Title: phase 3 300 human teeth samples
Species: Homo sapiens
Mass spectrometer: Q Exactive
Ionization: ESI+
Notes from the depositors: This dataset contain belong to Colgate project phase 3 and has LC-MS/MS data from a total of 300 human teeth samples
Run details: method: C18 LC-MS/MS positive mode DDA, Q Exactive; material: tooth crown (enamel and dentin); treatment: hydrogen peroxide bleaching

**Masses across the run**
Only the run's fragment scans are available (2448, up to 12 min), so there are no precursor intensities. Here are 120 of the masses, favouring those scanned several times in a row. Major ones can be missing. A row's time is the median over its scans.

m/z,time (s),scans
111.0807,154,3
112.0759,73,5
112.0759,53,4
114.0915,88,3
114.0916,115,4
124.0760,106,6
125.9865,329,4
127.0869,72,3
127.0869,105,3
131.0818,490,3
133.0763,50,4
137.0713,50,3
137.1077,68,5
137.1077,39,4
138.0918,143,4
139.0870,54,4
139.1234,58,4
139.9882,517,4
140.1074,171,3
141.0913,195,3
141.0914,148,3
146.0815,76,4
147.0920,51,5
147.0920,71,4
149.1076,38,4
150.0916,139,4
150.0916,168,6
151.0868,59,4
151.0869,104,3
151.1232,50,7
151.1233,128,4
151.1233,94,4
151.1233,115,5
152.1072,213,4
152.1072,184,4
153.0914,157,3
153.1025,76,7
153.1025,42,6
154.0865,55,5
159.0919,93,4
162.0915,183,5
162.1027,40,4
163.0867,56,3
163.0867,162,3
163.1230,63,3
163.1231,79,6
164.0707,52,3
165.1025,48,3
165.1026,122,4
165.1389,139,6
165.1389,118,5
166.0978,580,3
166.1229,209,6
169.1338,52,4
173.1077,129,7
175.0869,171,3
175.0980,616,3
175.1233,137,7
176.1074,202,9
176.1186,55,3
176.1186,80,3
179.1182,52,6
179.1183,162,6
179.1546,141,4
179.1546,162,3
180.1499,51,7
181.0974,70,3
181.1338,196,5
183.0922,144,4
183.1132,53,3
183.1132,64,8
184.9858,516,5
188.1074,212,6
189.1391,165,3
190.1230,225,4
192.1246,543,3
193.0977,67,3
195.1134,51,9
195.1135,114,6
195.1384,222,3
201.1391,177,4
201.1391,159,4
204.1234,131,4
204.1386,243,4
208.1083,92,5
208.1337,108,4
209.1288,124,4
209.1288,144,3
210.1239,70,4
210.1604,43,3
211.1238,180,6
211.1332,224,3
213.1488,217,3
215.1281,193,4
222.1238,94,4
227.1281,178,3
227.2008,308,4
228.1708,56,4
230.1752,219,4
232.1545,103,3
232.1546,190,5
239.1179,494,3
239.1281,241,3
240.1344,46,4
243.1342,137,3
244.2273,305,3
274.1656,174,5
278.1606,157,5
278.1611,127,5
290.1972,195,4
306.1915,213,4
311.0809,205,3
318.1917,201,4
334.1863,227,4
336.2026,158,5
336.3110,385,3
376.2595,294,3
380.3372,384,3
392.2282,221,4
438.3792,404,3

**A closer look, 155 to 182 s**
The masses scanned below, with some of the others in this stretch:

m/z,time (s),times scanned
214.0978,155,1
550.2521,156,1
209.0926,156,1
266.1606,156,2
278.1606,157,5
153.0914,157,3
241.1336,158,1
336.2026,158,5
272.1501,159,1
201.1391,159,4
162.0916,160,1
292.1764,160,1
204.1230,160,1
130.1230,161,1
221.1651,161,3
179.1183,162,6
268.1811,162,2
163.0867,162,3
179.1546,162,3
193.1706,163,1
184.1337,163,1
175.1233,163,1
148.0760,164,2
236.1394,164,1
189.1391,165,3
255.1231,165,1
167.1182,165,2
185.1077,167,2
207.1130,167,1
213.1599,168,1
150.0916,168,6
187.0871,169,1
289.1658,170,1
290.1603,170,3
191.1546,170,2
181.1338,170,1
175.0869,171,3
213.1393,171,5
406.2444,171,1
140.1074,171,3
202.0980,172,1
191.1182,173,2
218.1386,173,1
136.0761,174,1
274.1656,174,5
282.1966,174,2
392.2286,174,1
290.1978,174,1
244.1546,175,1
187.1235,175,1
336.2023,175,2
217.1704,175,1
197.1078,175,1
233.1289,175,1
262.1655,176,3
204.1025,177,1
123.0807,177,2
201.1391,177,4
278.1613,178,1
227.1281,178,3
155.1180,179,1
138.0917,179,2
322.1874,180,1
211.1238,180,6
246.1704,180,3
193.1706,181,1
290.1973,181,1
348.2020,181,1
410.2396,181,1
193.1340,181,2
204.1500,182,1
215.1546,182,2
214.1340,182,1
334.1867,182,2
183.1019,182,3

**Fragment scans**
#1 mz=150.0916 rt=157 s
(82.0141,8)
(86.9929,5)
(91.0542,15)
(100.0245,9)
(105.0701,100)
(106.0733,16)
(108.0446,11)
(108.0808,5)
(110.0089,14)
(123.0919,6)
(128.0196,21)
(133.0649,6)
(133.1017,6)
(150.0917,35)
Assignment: Likely 3-Phenylpropanamide, NC(=O)CCc1ccccc1 (C9H11NO, [M+H]+). Estimated probability 0.76. Class: Benzene and substituted derivatives.
Structure candidates for C9H11NO [M+H]+, most likely first:
  3-Phenylpropanamide, NC(=O)CCc1ccccc1 0.76
  none of these 0.24
Assigned peaks:
  m/z 91.0542 C7H7+ benzyl/tropylium
  m/z 105.0701 C8H9+ (CH3NO lost)
  m/z 108.0446 C6H6NO+ (C3H6 lost)
  m/z 108.0808 C7H10N+ (C2H2O lost)
  m/z 133.0649 C9H9O+ (NH3 lost)
  m/z 150.0917 precursor

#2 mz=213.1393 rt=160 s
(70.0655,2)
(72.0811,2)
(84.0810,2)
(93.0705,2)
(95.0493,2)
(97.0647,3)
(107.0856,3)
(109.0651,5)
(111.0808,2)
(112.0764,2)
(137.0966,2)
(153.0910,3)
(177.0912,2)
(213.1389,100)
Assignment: Best ion formula, uncertain: C14H17N2+. A better scan would help confirm this.

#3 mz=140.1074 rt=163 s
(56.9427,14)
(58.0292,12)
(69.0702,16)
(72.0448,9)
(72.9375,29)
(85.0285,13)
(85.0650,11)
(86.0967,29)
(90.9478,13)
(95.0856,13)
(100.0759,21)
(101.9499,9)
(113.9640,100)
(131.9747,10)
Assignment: Best ion formula, uncertain: C8H14NO+. Some main peaks are unassigned, so the spectrum may be mixed.

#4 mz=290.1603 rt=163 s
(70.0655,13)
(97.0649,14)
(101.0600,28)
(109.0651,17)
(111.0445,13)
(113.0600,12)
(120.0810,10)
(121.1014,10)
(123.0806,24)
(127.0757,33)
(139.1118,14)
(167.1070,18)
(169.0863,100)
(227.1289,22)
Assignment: Likely formula C13H20O6 ([M+NH4]+, ion C13H24NO6+). Estimated probability 0.91.
Assigned peaks:
  m/z 97.0649 C6H9O+
  m/z 101.0600 C5H9O2+
  m/z 109.0651 C7H9O+
  m/z 111.0445 C6H7O2+
  m/z 113.0600 C6H9O2+
  m/z 121.1014 C9H13+
  m/z 123.0806 C8H11O+
  m/z 127.0757 C7H11O2+
  m/z 139.1118 C9H15O+
  m/z 167.1070 C10H15O2+
  m/z 169.0863 C9H13O3+
  m/z 227.1289 C12H19O4+ (CH5NO2 lost)

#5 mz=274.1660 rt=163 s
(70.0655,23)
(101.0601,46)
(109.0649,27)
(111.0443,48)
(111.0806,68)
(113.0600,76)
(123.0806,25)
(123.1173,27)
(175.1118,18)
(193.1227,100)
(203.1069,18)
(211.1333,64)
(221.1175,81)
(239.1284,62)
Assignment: Composition C13H24NO5+; not identified further. Estimated probability 1.00.
Assigned peaks:
  m/z 101.0601 C5H9O2+
  m/z 109.0649 C7H9O+
  m/z 111.0443 C6H7O2+
  m/z 111.0806 C7H11O+
  m/z 113.0600 C6H9O2+
  m/z 123.0806 C8H11O+
  m/z 123.1173 C9H15+
  m/z 175.1118 C12H15O+
  m/z 193.1227 C12H17O2+
  m/z 203.1069 C13H15O2+
  m/z 211.1333 C12H19O3+ (CH5NO2 lost)
  m/z 221.1175 C13H17O3+ (2 H2O + NH3 lost)
  m/z 239.1284 C13H19O4+ (H2O + NH3 lost)

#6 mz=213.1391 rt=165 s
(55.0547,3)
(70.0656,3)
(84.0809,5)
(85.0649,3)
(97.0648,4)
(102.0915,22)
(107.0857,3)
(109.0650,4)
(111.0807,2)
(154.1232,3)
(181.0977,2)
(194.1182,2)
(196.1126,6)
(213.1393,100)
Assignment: Composition C14H17N2+; not identified further. A better scan would help confirm this.

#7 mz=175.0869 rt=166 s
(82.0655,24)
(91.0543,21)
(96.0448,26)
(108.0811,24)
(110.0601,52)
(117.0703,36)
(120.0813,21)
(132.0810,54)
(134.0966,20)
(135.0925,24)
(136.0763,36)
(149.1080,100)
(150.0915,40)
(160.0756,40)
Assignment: Best ion formula, uncertain: C10H11N2O+. Estimated probability 0.52.
Assigned peaks:
  m/z 82.0655 C5H8N+ (C5H3NO lost)
  m/z 91.0543 C7H7+ (C3H4N2O lost)
  m/z 96.0448 C5H6NO+ (C5H5N lost)
  m/z 108.0811 C7H10N+ (C3HNO lost)
  m/z 110.0601 C6H8NO+ (C4H3N lost)
  m/z 117.0703 C9H9+ (CH2N2O lost)
  m/z 120.0813 C8H10N+ (C2HNO lost)
  m/z 132.0810 C9H10N+ (HNCO lost)
  m/z 136.0763 C8H10NO+ (C2HN lost)

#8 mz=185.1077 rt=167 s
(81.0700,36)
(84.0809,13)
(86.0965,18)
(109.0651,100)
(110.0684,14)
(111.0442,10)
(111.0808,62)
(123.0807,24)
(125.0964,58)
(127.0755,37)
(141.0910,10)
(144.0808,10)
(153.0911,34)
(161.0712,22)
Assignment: Low-mass fragments fit 144.0808 C10H10N+, 81.0700 C6H9+. No confident formula. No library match.

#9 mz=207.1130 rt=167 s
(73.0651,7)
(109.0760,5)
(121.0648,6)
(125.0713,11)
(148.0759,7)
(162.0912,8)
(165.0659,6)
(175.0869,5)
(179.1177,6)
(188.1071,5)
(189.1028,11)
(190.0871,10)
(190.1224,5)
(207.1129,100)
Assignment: Likely formula C11H14N2O2 ([M+H]+, ion C11H15N2O2+). Estimated probability 0.83.
Assigned peaks:
  m/z 73.0651 C4H9O+
  m/z 109.0760 C6H9N2+ (C5H6O2 lost)
  m/z 121.0648 C8H9O+ (C3H6N2O lost)
  m/z 125.0713 C6H9N2O+ (C5H6O lost)
  m/z 148.0759 C9H10NO+ (C2H5NO lost)
  m/z 162.0912 C10H12NO+ (CH3NO lost)
  m/z 165.0659 C8H9N2O2+ (C3H6 lost)
  m/z 175.0869 C10H11N2O+ (CH4O lost)
  m/z 179.1177 C10H15N2O+ (CO lost)
  m/z 189.1028 C11H13N2O+ (H2O lost)
  m/z 190.0871 C11H12NO2+ (NH3 lost)
  m/z 207.1129 precursor

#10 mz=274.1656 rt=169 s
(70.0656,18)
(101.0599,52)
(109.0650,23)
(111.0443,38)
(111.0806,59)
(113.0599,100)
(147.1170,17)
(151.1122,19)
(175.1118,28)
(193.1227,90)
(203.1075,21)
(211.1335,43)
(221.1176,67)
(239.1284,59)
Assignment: Likely formula C13H20O5 ([M+NH4]+, ion C13H24NO5+). Estimated probability 0.97.
Structure candidates for C13H20O5 [M+NH4]+, most likely first:
  CC1CC(C)(C2OC(=O)C(C)C(O)C2C)OC1=O 0.37
  CC(=O)C1(C)CC2(O)CC(C)(C(C)=O)OC2(C)O1 0.08
  none of these 0.55
Assigned peaks:
  m/z 101.0599 C5H9O2+
  m/z 109.0650 C7H9O+
  m/z 111.0443 C6H7O2+
  m/z 111.0806 C7H11O+
  m/z 113.0599 C6H9O2+
  m/z 147.1170 C11H15+
  m/z 151.1122 C10H15O+
  m/z 175.1118 C12H15O+
  m/z 193.1227 C12H17O2+
  m/z 203.1075 C13H15O2+
  m/z 211.1335 C12H19O3+ (CH5NO2 lost)
  m/z 221.1176 C13H17O3+ (2 H2O + NH3 lost)
  m/z 239.1284 C13H19O4+ (H2O + NH3 lost)

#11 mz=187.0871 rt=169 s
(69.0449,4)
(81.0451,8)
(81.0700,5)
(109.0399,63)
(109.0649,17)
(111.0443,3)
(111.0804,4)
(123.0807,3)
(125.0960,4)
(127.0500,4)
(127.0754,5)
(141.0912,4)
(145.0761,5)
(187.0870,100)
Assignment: Likely formula C11H10N2O ([M+H]+, ion C11H11N2O+). Estimated probability 0.76.
Assigned peaks:
  m/z 69.0449 C3H5N2+
  m/z 81.0451 C4H5N2+
  m/z 109.0399 C5H5N2O+ (C6H6 lost)
  m/z 109.0649 C7H9O+ (C4H2N2 lost)
  m/z 145.0761 C9H9N2+ (C2H2O lost)
  m/z 187.0870 precursor

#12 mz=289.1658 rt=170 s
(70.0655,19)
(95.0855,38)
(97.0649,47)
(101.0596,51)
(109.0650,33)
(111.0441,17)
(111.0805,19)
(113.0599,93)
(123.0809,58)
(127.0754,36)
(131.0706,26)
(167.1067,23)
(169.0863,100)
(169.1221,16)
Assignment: Low-mass fragments fit 131.0706 C6H11O3+, 127.0754 C7H11O2+, 123.0809 C8H11O+, 113.0599 C6H9O2+, 111.0805 C7H11O+, 111.0441 C6H7O2+, 109.0650 C7H9O+, 101.0596 C5H9O2+, 97.0649 C6H9O+, 95.0855 C7H11+, 70.0655 C4H8N+. No confident formula. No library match.

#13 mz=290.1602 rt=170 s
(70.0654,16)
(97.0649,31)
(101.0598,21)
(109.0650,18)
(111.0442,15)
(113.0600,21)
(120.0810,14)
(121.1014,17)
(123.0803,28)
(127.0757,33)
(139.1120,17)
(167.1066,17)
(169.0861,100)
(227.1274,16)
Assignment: Likely formula C13H20O6 ([M+NH4]+, ion C13H24NO6+). Estimated probability 0.91.
Assigned peaks:
  m/z 97.0649 C6H9O+
  m/z 101.0598 C5H9O2+
  m/z 109.0650 C7H9O+
  m/z 111.0442 C6H7O2+
  m/z 113.0600 C6H9O2+
  m/z 121.1014 C9H13+
  m/z 123.0803 C8H11O+
  m/z 127.0757 C7H11O2+
  m/z 139.1120 C9H15O+
  m/z 167.1066 C10H15O2+
  m/z 169.0861 C9H13O3+
  m/z 227.1274 C12H19O4+ (CH5NO2 lost)

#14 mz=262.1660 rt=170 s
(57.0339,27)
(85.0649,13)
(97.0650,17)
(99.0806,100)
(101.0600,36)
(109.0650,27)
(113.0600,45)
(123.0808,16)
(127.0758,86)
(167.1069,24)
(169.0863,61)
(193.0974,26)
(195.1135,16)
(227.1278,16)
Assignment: Low-mass fragments fit 127.0758 C7H11O2+, 113.0600 C6H9O2+, 101.0600 C5H9O2+, 99.0806 C6H11O+, 97.0650 C6H9O+, 85.0649 C5H9O+, 57.0339 C3H5O+. Formula candidates: C12H24NO5+, score 0.29. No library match.

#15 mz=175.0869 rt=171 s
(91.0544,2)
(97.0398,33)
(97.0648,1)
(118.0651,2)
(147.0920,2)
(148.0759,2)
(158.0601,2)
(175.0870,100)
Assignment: Composition C10H11N2O+; not identified further. Estimated probability 1.00.
Assigned peaks:
  m/z 91.0544 C7H7+ (C3H4N2O lost)
  m/z 97.0398 C4H5N2O+ (C6H6 lost)
  m/z 97.0648 C6H9O+ (C4H2N2 lost)
  m/z 118.0651 C8H8N+ (C2H3NO lost)
  m/z 147.0920 C9H11N2+ (CO lost)
  m/z 148.0759 C9H10NO+ (HCN lost)
  m/z 158.0601 C10H8NO+ (NH3 lost)
  m/z 175.0870 precursor

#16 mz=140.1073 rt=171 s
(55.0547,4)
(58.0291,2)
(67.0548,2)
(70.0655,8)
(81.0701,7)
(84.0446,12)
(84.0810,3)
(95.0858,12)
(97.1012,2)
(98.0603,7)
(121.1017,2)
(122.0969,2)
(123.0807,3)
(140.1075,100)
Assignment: Composition C8H14NO+; not identified further. Estimated probability 0.98.
Assigned peaks:
  m/z 55.0547 C4H7+ (C4H7NO lost)
  m/z 58.0291 C2H4NO+ (C6H10 lost)
  m/z 67.0548 C5H7+ (C3H7NO lost)
  m/z 70.0655 C4H8N+ (C4H6O lost)
  m/z 81.0701 C6H9+ (C2H5NO lost)
  m/z 84.0446 C4H6NO+ (C4H8 lost)
  m/z 84.0810 C5H10N+ (C3H4O lost)
  m/z 95.0858 C7H11+ (CH3NO lost)
  m/z 97.1012 C7H13+ (HNCO lost)
  m/z 98.0603 C5H8NO+ (C3H6 lost)
  m/z 122.0969 C8H12N+ (H2O lost)
  m/z 123.0807 C8H11O+ (NH3 lost)
  m/z 140.1075 precursor

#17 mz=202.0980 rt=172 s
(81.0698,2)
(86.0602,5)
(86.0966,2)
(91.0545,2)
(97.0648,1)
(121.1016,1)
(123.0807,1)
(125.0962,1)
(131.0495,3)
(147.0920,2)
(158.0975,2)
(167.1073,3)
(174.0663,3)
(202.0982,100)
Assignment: Losses from the precursor: C2H4 to 174.0663. Formula candidates: C11H12N3O+, score 0.64. If right, neutral C11H11N3O, [M+H]+. Under C11H12N3O+: assigned ions: 174.0663 C9H8N3O+, 147.0920 C9H11N2+, 131.0495 C9H7O+, 97.0648 C6H9O+, 91.0545 C7H7+, 86.0602 C4H8NO+, 81.0698 C6H9+. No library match.

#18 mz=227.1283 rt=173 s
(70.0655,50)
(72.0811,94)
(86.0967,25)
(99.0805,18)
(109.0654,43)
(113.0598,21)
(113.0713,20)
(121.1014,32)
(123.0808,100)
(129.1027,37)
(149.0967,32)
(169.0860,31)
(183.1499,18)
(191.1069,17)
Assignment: Losses from the precursor: 2 H2O to 191.1069. Low-mass fragments fit 149.0967 C10H13O+, 123.0808 C8H11O+, 121.1014 C9H13+, 113.0598 C6H9O2+, 109.0654 C7H9O+, 99.0805 C6H11O+, 86.0967 C5H12N+, 72.0811 C4H10N+, 70.0655 C4H8N+. No confident formula. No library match.

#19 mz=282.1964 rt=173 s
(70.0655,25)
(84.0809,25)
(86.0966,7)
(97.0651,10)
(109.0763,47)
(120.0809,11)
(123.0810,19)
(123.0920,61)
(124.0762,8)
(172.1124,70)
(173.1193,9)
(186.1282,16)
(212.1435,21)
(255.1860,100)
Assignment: Best ion formula, uncertain: C18H24N3+. Estimated probability 0.52.
Assigned peaks:
  m/z 70.0655 C4H8N+
  m/z 84.0809 C5H10N+
  m/z 86.0966 C5H12N+
  m/z 109.0763 C6H9N2+
  m/z 120.0809 C8H10N+
  m/z 123.0920 C7H11N2+
  m/z 172.1124 C12H14N+
  m/z 186.1282 C13H16N+ (C5H8N2 lost)
  m/z 212.1435 C15H18N+ (C3H6N2 lost)
  m/z 255.1860 C17H23N2+ (HCN lost)

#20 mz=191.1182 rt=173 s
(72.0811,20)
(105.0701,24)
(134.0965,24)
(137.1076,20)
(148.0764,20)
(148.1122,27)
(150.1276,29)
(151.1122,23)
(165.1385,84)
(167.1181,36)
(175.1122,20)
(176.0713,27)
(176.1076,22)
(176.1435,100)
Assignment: Best ion formula, uncertain: C11H15N2O+. Estimated probability 0.88.
Assigned peaks:
  m/z 72.0811 C4H10N+
  m/z 105.0701 C8H9+ (C3H6N2O lost)
  m/z 134.0965 C9H12N+ (C2H3NO lost)
  m/z 137.1076 C8H13N2+ (C3H2O lost)
  m/z 148.0764 C9H10NO+ (C2H5N lost)
  m/z 148.1122 C10H14N+ (HNCO lost)
  m/z 151.1122 C10H15O+ (CN2 lost)

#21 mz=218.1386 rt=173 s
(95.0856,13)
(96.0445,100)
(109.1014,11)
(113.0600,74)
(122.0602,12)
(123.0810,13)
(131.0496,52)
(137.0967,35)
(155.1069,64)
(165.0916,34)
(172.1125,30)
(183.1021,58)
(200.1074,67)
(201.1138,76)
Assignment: Losses from the precursor: H2O + NH3 to 183.1021. Low-mass fragments fit 155.1069 C9H15O2+, 113.0600 C6H9O2+, 109.1014 C8H13+, 95.0856 C7H11+. No confident formula. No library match.

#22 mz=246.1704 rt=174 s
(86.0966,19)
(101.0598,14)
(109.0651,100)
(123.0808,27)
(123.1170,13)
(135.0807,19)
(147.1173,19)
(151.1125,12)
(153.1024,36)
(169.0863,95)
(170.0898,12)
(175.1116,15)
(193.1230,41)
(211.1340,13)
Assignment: Likely formula C12H20O4 ([M+NH4]+, ion C12H24NO4+). Estimated probability 0.94.
Assigned peaks:
  m/z 101.0598 C5H9O2+
  m/z 109.0651 C7H9O+
  m/z 123.0808 C8H11O+
  m/z 123.1170 C9H15+
  m/z 135.0807 C9H11O+
  m/z 147.1173 C11H15+
  m/z 151.1125 C10H15O+
  m/z 169.0863 C9H13O3+
  m/z 175.1116 C12H15O+
  m/z 193.1230 C12H17O2+ (2 H2O + NH3 lost)
  m/z 211.1340 C12H19O3+ (H2O + NH3 lost)

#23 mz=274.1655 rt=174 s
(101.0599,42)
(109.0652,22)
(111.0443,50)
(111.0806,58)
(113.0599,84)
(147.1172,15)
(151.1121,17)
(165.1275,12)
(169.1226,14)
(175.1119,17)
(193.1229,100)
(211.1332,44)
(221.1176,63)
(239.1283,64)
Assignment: Composition C13H24NO5+; not identified further. Estimated probability 1.00.
Assigned peaks:
  m/z 101.0599 C5H9O2+
  m/z 109.0652 C7H9O+
  m/z 111.0443 C6H7O2+
  m/z 111.0806 C7H11O+
  m/z 113.0599 C6H9O2+
  m/z 147.1172 C11H15+
  m/z 151.1121 C10H15O+
  m/z 165.1275 C11H17O+
  m/z 169.1226 C10H17O2+
  m/z 175.1119 C12H15O+
  m/z 193.1229 C12H17O2+
  m/z 211.1332 C12H19O3+ (CH5NO2 lost)
  m/z 221.1176 C13H17O3+ (2 H2O + NH3 lost)
  m/z 239.1283 C13H19O4+ (H2O + NH3 lost)

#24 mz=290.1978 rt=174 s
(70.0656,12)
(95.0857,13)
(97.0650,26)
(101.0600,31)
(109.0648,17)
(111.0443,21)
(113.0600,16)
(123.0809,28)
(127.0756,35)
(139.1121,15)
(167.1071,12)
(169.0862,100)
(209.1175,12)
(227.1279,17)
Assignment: Likely formula C14H24O5 ([M+NH4]+, ion C14H28NO5+). Estimated probability 0.88.
Assigned peaks:
  m/z 95.0857 C7H11+
  m/z 97.0650 C6H9O+
  m/z 101.0600 C5H9O2+
  m/z 109.0648 C7H9O+
  m/z 111.0443 C6H7O2+
  m/z 113.0600 C6H9O2+
  m/z 123.0809 C8H11O+
  m/z 127.0756 C7H11O2+
  m/z 139.1121 C9H15O+
  m/z 209.1175 C12H17O3+
  m/z 227.1279 C12H19O4+

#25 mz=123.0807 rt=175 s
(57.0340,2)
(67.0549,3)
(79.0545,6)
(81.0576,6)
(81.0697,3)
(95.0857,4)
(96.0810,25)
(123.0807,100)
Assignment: Likely formula C8H10O ([M+H]+, ion C8H11O+).

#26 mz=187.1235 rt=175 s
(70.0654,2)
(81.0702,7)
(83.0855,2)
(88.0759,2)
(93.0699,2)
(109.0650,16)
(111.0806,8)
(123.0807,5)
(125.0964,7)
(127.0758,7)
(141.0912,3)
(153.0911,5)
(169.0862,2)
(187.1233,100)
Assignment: Best ion formula, uncertain: C12H15N2+. A better scan would help confirm this.

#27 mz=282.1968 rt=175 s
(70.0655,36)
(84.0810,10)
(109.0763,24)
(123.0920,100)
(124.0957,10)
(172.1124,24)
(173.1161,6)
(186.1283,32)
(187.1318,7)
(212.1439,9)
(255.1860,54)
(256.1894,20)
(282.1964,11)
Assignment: Composition C18H24N3+; not identified further. Estimated probability 0.96.
Assigned peaks:
  m/z 70.0655 C4H8N+
  m/z 84.0810 C5H10N+
  m/z 109.0763 C6H9N2+
  m/z 123.0920 C7H11N2+
  m/z 172.1124 C12H14N+
  m/z 186.1283 C13H16N+ (C5H8N2 lost)
  m/z 212.1439 C15H18N+ (C3H6N2 lost)
  m/z 255.1860 C17H23N2+ (HCN lost)
  m/z 282.1964 precursor

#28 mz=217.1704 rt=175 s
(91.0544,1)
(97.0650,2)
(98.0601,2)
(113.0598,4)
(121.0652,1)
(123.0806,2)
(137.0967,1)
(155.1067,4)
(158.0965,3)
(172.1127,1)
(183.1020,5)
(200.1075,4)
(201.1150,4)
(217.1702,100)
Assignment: Best ion formula, uncertain: C14H21N2+. This ion alone may not settle the call.

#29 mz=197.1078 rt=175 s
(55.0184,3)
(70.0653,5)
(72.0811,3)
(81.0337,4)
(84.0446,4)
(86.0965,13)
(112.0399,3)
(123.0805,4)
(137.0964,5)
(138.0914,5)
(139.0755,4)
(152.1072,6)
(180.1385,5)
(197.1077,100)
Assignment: Best ion formula, uncertain: C13H13N2+. This ion alone may not settle the call.

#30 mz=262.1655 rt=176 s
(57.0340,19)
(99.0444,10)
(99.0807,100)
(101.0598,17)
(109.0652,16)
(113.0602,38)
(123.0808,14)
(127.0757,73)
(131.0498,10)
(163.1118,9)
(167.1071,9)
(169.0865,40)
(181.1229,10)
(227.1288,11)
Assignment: Likely formula C12H20O5 ([M+NH4]+, ion C12H24NO5+). Estimated probability 0.97.
Assigned peaks:
  m/z 57.0340 C3H5O+
  m/z 99.0444 C5H7O2+
  m/z 99.0807 C6H11O+
  m/z 101.0598 C5H9O2+
  m/z 109.0652 C7H9O+
  m/z 113.0602 C6H9O2+
  m/z 123.0808 C8H11O+
  m/z 127.0757 C7H11O2+
  m/z 131.0498 C9H7O+
  m/z 163.1118 C11H15O+
  m/z 167.1071 C10H15O2+
  m/z 169.0865 C9H13O3+
  m/z 181.1229 C11H17O2+
  m/z 227.1288 C12H19O4+ (H2O + NH3 lost)

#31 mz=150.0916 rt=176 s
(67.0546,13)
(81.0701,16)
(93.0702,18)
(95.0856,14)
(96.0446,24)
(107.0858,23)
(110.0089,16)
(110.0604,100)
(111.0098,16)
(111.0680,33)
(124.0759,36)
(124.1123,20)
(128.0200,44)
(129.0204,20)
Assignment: Composition C9H12NO+; not identified further. Estimated probability 0.93.
Assigned peaks:
  m/z 67.0546 C5H7+ (C4H5NO lost)
  m/z 81.0701 C6H9+ (C3H3NO lost)
  m/z 93.0702 C7H9+ (C2H3NO lost)
  m/z 95.0856 C7H11+ (C2HNO lost)
  m/z 96.0446 C5H6NO+ (C4H6 lost)
  m/z 107.0858 C8H11+ (HNCO lost)
  m/z 110.0604 C6H8NO+ (C3H4 lost)
  m/z 124.0759 C7H10NO+ (C2H2 lost)

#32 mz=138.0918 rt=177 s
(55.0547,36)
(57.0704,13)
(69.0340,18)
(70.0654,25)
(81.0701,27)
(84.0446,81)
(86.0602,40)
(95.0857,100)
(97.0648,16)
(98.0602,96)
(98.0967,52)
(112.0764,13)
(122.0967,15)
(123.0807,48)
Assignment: Composition C8H12NO+; not identified further. Estimated probability 0.98.
Assigned peaks:
  m/z 55.0547 C4H7+ (C4H5NO lost)
  m/z 57.0704 C4H9+ (C4H3NO lost)
  m/z 69.0340 C4H5O+ (C4H7N lost)
  m/z 70.0654 C4H8N+ (C4H4O lost)
  m/z 81.0701 C6H9+ (C2H3NO lost)
  m/z 84.0446 C4H6NO+ (C4H6 lost)
  m/z 86.0602 C4H8NO+ (C4H4 lost)
  m/z 95.0857 C7H11+ (HNCO lost)
  m/z 97.0648 C6H9O+ (C2H3N lost)
  m/z 98.0602 C5H8NO+ (C3H4 lost)
  m/z 112.0764 C6H10NO+ (C2H2 lost)

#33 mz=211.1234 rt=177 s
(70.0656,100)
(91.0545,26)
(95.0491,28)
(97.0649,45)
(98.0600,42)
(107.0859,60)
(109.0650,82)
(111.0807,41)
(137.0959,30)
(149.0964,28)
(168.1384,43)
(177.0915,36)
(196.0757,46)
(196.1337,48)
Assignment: Best ion formula, uncertain: C14H15N2+. The call may need more than this one scan. Some main peaks are unassigned, so the spectrum may be mixed.

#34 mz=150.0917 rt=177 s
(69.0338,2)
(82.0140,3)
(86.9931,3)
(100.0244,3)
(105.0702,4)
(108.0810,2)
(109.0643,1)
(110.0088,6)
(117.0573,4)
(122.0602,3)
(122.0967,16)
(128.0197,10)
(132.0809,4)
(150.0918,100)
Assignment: Composition C9H12NO+; not identified further. Estimated probability 0.96.
Assigned peaks:
  m/z 69.0338 C4H5O+ (C5H7N lost)
  m/z 105.0702 C8H9+ (CH3NO lost)
  m/z 108.0810 C7H10N+ (C2H2O lost)
  m/z 109.0643 C7H9O+ (C2H3N lost)
  m/z 117.0573 C8H7N+•
  m/z 122.0602 C7H8NO+ (C2H4 lost)
  m/z 122.0967 C8H12N+ (CO lost)
  m/z 132.0809 C9H10N+ (H2O lost)
  m/z 150.0918 precursor

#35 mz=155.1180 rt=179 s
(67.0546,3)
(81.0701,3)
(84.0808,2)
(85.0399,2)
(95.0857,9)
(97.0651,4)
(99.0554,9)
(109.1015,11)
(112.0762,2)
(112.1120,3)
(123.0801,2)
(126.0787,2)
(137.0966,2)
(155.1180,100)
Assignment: Likely formula C8H14N2O ([M+H]+, ion C8H15N2O+). Estimated probability 0.87.
Structure candidates for C8H14N2O [M+H]+, most likely first:
  4-pentyl-1,3-dihydroimidazol-2-one, CCCCCc1c[nH]c(=O)[nH]1 0.13
  none of these 0.87
Assigned peaks:
  m/z 67.0546 C5H7+ (C3H8N2O lost)
  m/z 81.0701 C6H9+ (C2H6N2O lost)
  m/z 84.0808 C5H10N+ (C3H5NO lost)
  m/z 85.0399 C3H5N2O+ (C5H10 lost)
  m/z 95.0857 C7H11+ (CH4N2O lost)
  m/z 97.0651 C6H9O+ (C2H6N2 lost)
  m/z 99.0554 C4H7N2O+ (C4H8 lost)
  m/z 112.0762 C6H10NO+ (C2H5N lost)
  m/z 112.1120 C7H14N+ (HNCO lost)
  m/z 155.1180 precursor

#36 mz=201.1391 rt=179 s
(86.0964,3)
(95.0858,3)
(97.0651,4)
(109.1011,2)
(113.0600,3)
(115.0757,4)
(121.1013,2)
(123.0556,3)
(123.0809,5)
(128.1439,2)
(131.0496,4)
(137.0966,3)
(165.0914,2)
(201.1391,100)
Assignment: Best ion formula, uncertain: C13H17N2+. The call may need more than this one scan.

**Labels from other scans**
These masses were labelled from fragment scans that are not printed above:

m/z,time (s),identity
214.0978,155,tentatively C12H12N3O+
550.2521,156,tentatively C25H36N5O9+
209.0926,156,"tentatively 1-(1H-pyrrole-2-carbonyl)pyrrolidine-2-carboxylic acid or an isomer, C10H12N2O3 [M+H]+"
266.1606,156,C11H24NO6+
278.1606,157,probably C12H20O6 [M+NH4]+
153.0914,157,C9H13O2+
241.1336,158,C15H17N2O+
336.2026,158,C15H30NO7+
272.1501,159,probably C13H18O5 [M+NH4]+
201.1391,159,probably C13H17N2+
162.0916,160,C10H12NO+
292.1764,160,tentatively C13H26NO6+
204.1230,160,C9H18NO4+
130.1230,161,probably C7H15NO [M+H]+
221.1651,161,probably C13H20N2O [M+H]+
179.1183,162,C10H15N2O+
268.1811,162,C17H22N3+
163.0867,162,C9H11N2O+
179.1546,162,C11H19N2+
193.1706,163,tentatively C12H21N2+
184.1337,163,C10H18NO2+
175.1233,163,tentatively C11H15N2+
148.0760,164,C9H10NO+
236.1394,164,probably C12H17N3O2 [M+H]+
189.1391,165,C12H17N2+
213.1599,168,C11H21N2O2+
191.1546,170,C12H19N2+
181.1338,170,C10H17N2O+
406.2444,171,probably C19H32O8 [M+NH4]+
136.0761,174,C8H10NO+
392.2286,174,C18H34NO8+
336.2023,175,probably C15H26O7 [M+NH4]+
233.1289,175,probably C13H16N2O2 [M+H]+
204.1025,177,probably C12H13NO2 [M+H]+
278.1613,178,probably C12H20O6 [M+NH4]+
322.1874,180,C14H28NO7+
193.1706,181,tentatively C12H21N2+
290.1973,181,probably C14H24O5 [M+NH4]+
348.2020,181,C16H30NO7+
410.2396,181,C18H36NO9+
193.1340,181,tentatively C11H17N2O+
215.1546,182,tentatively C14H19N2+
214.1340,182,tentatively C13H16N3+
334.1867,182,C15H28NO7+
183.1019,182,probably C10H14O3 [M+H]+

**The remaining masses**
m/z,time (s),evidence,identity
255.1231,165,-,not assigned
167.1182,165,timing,probably [M+NH4]+ of the molecule that gives 150.0916 (likely 3-Phenylpropanamide)
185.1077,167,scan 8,not assigned
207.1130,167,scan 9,probably C11H14N2O2 [M+H]+
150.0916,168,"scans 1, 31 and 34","likely 3-Phenylpropanamide, C9H11NO [M+H]+"
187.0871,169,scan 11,probably C11H10N2O [M+H]+
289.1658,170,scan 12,not assigned
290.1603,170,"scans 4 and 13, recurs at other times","probably C13H20O6 [M+NH4]+ (perhaps background, or a peak's tail)"
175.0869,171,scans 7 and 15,tentatively C10H11N2O+
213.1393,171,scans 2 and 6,tentatively C14H17N2+
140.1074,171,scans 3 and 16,tentatively C8H14NO+ (the spectrum may be mixed)
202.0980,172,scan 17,not assigned
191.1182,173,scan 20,tentatively C11H15N2O+
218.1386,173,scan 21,not assigned
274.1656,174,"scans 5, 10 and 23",probably C13H20O5 [M+NH4]+
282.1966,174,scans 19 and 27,tentatively C18H24N3+
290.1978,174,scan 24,probably C14H24O5 [M+NH4]+
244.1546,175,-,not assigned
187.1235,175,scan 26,tentatively C12H15N2+
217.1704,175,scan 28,tentatively C14H21N2+
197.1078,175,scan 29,tentatively C13H13N2+
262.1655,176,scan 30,probably C12H20O5 [M+NH4]+
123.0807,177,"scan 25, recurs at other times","probably C8H10O [M+H]+ (perhaps background, or a peak's tail)"
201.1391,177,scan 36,tentatively C13H17N2+
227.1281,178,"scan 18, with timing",probably [M+H-H2O]+ of the molecule that gives 262.1655 (C12H20O5)
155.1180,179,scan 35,probably C8H14N2O [M+H]+
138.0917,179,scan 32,C8H12NO+
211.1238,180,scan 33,tentatively C14H15N2+ (the spectrum may be mixed)
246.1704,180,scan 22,probably C12H20O4 [M+NH4]+
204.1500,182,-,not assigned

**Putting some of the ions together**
- At 168 s, 2 masses probably come from one molecule, likely 3-Phenylpropanamide (C9H11NO): 150.0916 [M+H]+ and 167.1182 [M+NH4]+.
- At 176 s, 2 masses probably come from one molecule, C12H20O5: 262.1655 [M+NH4]+ and 227.1281 [M+H-H2O]+.